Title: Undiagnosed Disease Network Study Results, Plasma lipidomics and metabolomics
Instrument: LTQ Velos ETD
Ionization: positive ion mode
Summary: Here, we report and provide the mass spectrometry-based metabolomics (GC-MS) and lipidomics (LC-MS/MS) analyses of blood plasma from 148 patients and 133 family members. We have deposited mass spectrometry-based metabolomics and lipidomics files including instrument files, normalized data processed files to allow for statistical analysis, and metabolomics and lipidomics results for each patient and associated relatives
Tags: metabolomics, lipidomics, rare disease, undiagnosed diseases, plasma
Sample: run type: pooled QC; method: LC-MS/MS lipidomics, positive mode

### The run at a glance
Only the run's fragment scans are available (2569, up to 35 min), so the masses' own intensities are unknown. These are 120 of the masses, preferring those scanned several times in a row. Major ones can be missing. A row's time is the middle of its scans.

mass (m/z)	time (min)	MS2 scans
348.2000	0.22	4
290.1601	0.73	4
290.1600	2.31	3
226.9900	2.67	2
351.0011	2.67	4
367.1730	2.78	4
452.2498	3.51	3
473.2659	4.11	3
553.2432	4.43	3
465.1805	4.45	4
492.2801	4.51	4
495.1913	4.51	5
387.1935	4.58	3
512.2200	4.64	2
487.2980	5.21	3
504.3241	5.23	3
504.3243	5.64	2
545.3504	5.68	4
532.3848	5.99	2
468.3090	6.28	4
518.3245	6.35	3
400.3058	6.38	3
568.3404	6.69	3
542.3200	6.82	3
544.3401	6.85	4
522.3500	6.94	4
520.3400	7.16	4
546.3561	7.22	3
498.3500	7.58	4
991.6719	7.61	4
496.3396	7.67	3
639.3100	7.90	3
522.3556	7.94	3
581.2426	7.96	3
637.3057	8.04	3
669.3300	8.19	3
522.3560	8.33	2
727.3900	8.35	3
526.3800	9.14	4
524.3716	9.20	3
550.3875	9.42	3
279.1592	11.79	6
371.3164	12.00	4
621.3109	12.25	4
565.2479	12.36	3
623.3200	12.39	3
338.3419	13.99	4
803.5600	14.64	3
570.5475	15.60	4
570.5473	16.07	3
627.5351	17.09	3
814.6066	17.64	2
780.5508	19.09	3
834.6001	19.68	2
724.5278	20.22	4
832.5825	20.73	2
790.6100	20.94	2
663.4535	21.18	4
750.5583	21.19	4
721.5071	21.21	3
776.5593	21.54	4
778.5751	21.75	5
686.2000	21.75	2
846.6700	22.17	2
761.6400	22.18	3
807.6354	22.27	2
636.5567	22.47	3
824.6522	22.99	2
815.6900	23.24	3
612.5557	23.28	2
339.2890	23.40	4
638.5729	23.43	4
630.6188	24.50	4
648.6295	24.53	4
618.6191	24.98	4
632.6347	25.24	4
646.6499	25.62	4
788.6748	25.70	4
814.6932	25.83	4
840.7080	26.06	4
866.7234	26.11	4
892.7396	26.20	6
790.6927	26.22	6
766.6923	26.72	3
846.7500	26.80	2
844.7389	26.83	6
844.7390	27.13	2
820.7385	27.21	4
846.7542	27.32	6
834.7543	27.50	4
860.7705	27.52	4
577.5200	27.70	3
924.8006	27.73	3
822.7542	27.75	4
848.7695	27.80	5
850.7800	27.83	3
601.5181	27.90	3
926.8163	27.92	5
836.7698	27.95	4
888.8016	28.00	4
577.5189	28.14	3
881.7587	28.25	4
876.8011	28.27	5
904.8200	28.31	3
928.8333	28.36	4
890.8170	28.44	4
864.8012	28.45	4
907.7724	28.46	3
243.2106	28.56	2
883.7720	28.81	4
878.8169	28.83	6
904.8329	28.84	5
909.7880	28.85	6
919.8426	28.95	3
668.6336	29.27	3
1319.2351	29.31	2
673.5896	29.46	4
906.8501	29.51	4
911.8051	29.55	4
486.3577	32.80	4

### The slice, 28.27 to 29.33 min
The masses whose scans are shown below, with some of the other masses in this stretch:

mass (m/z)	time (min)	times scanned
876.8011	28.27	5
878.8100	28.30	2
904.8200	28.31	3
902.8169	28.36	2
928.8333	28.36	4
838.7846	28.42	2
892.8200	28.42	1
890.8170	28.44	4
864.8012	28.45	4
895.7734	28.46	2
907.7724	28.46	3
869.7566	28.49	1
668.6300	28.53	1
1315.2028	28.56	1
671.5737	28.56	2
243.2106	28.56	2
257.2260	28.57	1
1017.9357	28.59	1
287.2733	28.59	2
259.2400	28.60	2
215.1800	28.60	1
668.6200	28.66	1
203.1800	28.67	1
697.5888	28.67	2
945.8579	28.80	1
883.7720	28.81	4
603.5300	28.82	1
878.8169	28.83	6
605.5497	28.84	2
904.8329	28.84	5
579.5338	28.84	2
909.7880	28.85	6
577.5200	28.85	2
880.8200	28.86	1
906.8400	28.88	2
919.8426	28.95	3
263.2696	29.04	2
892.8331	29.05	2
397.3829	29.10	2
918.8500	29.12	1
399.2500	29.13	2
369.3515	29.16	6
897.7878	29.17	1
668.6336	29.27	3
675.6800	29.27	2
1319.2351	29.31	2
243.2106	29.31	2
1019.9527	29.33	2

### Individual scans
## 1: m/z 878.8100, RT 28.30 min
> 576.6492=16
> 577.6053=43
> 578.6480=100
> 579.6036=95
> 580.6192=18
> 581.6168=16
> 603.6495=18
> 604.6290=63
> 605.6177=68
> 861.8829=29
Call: Tentative composition C55H106NO6+. The selected precursor is its M+2 isotope peak.

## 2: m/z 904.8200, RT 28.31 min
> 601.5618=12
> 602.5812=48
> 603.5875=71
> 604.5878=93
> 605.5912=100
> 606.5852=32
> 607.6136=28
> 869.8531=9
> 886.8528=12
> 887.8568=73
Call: Tentative composition C57H108NO6+. The selected precursor is its M+2 isotope peak.

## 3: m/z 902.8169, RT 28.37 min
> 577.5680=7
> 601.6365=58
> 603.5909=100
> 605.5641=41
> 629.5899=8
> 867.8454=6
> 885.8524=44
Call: Tentative composition C57H108NO6+.

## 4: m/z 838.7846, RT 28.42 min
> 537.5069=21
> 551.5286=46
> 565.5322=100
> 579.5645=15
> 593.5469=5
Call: Ion formula C52H104NO6+; adduct and structure open. This scan alone may not settle the call.

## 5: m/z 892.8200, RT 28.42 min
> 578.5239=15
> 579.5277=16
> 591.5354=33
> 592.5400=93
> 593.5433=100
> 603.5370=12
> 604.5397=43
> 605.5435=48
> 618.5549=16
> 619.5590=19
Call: Ion formula C56H108NO6+; adduct and structure open. The selected precursor is its M+2 isotope peak.

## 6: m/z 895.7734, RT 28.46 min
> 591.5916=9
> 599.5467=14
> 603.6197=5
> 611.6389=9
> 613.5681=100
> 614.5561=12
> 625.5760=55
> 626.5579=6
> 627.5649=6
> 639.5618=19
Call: Ion formula C56H104NaO6+; adduct and structure open. This scan alone may not settle the call.

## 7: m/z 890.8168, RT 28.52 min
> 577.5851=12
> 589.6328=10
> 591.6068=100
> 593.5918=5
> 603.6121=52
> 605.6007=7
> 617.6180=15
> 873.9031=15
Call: Ion formula C56H108NO6+; adduct and structure open. This scan alone may not settle the call.

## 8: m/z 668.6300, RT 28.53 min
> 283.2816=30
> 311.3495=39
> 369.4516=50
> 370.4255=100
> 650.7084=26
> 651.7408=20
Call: Tentative composition C45H82NO2+. This scan alone may not settle the call. Much of the strong signal is not assigned to this ion.

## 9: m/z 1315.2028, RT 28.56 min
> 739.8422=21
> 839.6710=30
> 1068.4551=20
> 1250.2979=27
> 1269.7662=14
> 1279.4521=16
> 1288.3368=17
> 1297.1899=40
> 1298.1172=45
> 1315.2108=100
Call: Tentative composition C90H156NO4+. Another ion of the same compound would help confirm this.

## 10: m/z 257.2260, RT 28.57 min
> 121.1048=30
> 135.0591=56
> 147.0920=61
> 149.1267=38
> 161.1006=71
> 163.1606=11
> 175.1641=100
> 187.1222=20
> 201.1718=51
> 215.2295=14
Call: Ion formula C19H29+; adduct and structure open. This scan alone may not settle the call. Much of the strong signal is not assigned to this ion.

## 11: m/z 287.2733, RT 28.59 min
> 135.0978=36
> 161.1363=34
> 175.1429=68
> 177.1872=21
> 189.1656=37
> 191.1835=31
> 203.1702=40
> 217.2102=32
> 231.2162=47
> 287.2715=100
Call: Unknown.

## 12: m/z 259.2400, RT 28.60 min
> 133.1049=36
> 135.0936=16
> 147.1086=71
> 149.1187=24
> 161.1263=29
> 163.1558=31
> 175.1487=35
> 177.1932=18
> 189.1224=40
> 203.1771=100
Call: Precursor loses C4H8 to 203.1771.

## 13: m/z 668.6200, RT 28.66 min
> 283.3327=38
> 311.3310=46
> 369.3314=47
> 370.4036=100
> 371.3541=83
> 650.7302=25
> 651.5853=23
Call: Tentative composition C41H82NO5+. Class: Glycerolipids.
Peak assignments: m/z 371.3541 C23H47O3+; m/z 370.4036 C24H52NO+; m/z 311.3310 C21H43O+

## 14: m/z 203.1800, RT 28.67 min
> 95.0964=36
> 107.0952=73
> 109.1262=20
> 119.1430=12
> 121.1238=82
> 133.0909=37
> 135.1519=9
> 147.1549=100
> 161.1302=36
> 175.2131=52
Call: Tentative composition C15H23+. This scan alone may not settle the call. Much of the strong signal is not assigned to this ion.

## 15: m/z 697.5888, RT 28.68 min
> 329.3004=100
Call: Tentative composition C47H78NaO2+. Another ion of the same compound would help confirm this.

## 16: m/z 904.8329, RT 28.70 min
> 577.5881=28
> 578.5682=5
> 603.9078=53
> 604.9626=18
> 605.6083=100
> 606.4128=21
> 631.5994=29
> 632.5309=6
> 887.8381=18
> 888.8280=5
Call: Ion formula C57H110NO6+; adduct and structure open. This scan alone may not settle the call.

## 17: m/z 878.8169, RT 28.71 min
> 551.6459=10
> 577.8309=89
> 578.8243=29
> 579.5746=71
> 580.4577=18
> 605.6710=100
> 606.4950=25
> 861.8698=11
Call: Tentative composition C55H108NO6+. Much of the strong signal is not assigned to this ion.

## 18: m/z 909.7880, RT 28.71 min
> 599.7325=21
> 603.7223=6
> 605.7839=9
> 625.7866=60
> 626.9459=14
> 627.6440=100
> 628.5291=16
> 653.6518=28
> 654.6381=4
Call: Ion formula C57H106NaO6+; adduct and structure open. This scan alone may not settle the call.

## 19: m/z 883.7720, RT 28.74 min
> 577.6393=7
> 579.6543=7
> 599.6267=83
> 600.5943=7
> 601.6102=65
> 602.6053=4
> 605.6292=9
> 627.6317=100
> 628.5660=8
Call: Ion formula C55H104NaO6+; adduct and structure open. This scan alone may not settle the call.

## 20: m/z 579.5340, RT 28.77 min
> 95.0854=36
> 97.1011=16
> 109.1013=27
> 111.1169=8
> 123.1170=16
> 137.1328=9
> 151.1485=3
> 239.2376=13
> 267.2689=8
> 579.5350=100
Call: Tentative composition C37H71O4+.
Peak assignments: m/z 579.5350 precursor; m/z 267.2689 C18H35O+; m/z 239.2376 C16H31O+; m/z 151.1485 C11H19+; m/z 137.1328 C10H17+; m/z 123.1170 C9H15+; m/z 111.1169 C8H15+; m/z 109.1013 C8H13+; m/z 97.1011 C7H13+; m/z 95.0854 C7H11+

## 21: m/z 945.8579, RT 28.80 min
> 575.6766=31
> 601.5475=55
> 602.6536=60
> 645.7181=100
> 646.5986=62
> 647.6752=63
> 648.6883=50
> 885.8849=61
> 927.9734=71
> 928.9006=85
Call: Tentative composition C59H113N2O6+. Another ion of the same compound would help confirm this.

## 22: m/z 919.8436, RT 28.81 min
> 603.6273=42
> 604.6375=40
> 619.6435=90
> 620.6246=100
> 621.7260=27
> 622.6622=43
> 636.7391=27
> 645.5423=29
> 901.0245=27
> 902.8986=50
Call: Tentative composition C57H111N2O6+. Another ion of the same compound would help confirm this.

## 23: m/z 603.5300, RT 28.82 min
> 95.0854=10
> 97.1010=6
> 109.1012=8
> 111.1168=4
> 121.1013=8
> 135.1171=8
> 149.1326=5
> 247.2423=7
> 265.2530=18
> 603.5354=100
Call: Small ions: 149.1326 C11H17+, 135.1171 C10H15+, 121.1013 C9H13+, 111.1168 C8H15+, 109.1012 C8H13+, 97.1010 C7H13+, 95.0854 C7H11+.

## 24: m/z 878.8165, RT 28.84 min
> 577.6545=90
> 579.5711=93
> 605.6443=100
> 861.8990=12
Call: Tentative composition C55H108NO6+.
Peak assignments: m/z 579.5711 C38H75O3+

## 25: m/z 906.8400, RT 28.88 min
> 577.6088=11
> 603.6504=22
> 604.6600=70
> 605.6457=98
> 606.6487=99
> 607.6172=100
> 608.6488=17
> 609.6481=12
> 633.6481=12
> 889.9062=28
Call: Tentative composition C57H110NO6+. The selected precursor is its M+2 isotope peak.

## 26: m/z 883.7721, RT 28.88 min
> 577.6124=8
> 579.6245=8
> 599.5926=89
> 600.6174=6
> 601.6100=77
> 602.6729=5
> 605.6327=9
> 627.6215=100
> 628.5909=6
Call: Ion formula C55H104NaO6+; adduct and structure open. This scan alone may not settle the call.

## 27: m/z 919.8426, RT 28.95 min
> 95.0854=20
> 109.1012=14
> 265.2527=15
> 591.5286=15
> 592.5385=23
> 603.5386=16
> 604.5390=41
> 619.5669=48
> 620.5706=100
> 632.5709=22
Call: Tentative composition C57H111N2O6+. Another ion of the same compound would help confirm this.
Peak assignments: m/z 619.5669 C40H75O4+; m/z 591.5286 C33H71N2O6+; m/z 265.2527 C18H33O+; m/z 109.1012 C8H13+; m/z 95.0854 C7H11+

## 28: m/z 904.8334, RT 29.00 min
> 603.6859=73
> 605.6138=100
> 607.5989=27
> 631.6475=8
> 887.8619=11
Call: Tentative composition C57H110NO6+.

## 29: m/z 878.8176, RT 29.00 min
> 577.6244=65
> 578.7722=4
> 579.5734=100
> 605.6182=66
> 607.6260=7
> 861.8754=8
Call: Tentative composition C55H108NO6+. This scan alone may not settle the call.

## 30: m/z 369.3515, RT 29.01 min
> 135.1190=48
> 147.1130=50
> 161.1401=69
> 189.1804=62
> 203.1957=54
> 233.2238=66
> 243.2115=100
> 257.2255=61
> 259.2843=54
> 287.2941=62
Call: Tentative composition C27H45+. Much of the strong signal is not assigned to this ion.

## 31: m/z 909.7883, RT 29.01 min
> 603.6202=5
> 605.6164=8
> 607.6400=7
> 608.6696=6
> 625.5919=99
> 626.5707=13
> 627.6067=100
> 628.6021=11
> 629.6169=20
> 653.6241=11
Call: Ion C57H106NaO6+, likely [M+Na]+ of C57H106O6; structure open. Class: Glycerolipids. This scan alone may not settle the call.
Peak assignments: m/z 607.6400 C41H83O2+

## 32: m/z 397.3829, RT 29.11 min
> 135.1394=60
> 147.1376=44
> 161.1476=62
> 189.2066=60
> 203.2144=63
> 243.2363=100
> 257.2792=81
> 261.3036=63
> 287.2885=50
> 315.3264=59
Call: Tentative composition C29H49+. This scan alone may not settle the call. Much of the strong signal is not assigned to this ion.

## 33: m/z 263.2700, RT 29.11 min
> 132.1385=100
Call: Tentative composition C14H35N2O2+.
Peak assignments: m/z 132.1385 C7H18NO+ (C7H17NO lost)

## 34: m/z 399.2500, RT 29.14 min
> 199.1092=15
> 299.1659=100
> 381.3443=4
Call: Ion formula C18H40O7P+; adduct and structure open. This scan alone may not settle the call. Much of the strong signal is not assigned to this ion.

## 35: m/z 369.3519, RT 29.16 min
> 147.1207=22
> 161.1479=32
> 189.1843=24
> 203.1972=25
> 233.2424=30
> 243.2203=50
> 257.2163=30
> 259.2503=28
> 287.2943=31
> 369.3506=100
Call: Tentative composition C27H45+. This scan alone may not settle the call. Much of the strong signal is not assigned to this ion.

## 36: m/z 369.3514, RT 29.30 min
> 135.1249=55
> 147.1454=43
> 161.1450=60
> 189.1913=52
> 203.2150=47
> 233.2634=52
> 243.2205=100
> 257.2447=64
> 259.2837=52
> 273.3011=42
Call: Tentative composition C27H45+. This scan alone may not settle the call. Much of the strong signal is not assigned to this ion.

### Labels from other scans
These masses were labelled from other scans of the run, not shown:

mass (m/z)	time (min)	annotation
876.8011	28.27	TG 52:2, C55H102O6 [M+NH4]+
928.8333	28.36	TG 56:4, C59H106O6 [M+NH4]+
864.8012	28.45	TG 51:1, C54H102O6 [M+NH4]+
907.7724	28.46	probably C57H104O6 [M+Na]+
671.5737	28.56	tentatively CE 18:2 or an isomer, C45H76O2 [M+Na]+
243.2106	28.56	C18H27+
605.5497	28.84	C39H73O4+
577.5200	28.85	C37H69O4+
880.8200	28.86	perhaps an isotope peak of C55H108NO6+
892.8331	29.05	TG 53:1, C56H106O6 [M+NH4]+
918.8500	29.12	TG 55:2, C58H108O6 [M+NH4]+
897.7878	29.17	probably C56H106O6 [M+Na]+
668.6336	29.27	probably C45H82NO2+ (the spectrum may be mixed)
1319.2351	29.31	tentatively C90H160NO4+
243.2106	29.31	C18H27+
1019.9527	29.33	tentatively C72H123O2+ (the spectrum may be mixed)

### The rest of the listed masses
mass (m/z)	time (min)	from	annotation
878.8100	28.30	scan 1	perhaps an isotope peak of C55H106NO6+
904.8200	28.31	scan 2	perhaps an isotope peak of C57H108NO6+
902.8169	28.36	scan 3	tentatively C57H108NO6+
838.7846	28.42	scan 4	probably C52H104NO6+
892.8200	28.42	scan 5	perhaps an isotope peak of C56H108NO6+
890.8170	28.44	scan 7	probably C56H108NO6+
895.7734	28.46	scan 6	probably C56H104NaO6+
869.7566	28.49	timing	probably [M+Na]+ of the molecule that gives 864.8012 (TG 51:1)
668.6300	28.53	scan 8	tentatively C45H82NO2+ (the spectrum may be mixed)
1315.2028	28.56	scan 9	tentatively C90H156NO4+
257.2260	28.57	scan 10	probably C19H29+ (the spectrum may be mixed)
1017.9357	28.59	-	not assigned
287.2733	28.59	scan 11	not assigned
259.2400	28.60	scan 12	not assigned
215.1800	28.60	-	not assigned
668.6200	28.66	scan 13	tentatively C41H82NO5+
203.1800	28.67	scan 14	tentatively C15H23+ (the spectrum may be mixed)
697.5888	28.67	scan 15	tentatively C47H78NaO2+
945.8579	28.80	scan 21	tentatively C59H113N2O6+
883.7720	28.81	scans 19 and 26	probably C55H104NaO6+
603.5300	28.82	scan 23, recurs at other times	not assigned (perhaps background, or a peak's tail)
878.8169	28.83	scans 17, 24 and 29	tentatively C55H108NO6+ (the spectrum may be mixed)
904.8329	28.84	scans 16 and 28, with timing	probably [M+NH4]+ of the molecule that gives 909.7880 (C57H106O6)
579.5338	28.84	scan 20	tentatively C37H71O4+
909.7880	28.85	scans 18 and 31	probably C57H106O6 [M+Na]+
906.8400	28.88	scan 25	perhaps an isotope peak of C57H110NO6+
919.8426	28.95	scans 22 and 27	tentatively C57H111N2O6+
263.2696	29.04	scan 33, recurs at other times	tentatively C14H35N2O2+ (perhaps background, or a peak's tail)
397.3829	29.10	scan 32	tentatively C29H49+ (the spectrum may be mixed)
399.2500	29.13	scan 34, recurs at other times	probably C18H40O7P+ (the spectrum may be mixed) (perhaps background, or a peak's tail)
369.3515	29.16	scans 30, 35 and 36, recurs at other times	tentatively C27H45+ (the spectrum may be mixed) (perhaps background, or a peak's tail)
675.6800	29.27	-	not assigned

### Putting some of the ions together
- At 28.45 min, 2 masses probably come from one molecule, TG 51:1 (C54H102O6): 864.8012 [M+NH4]+ and 869.7566 [M+Na]+.
- At 28.85 min, 2 masses probably come from one molecule, C57H106O6: 909.7880 [M+Na]+ and 904.8329 [M+NH4]+.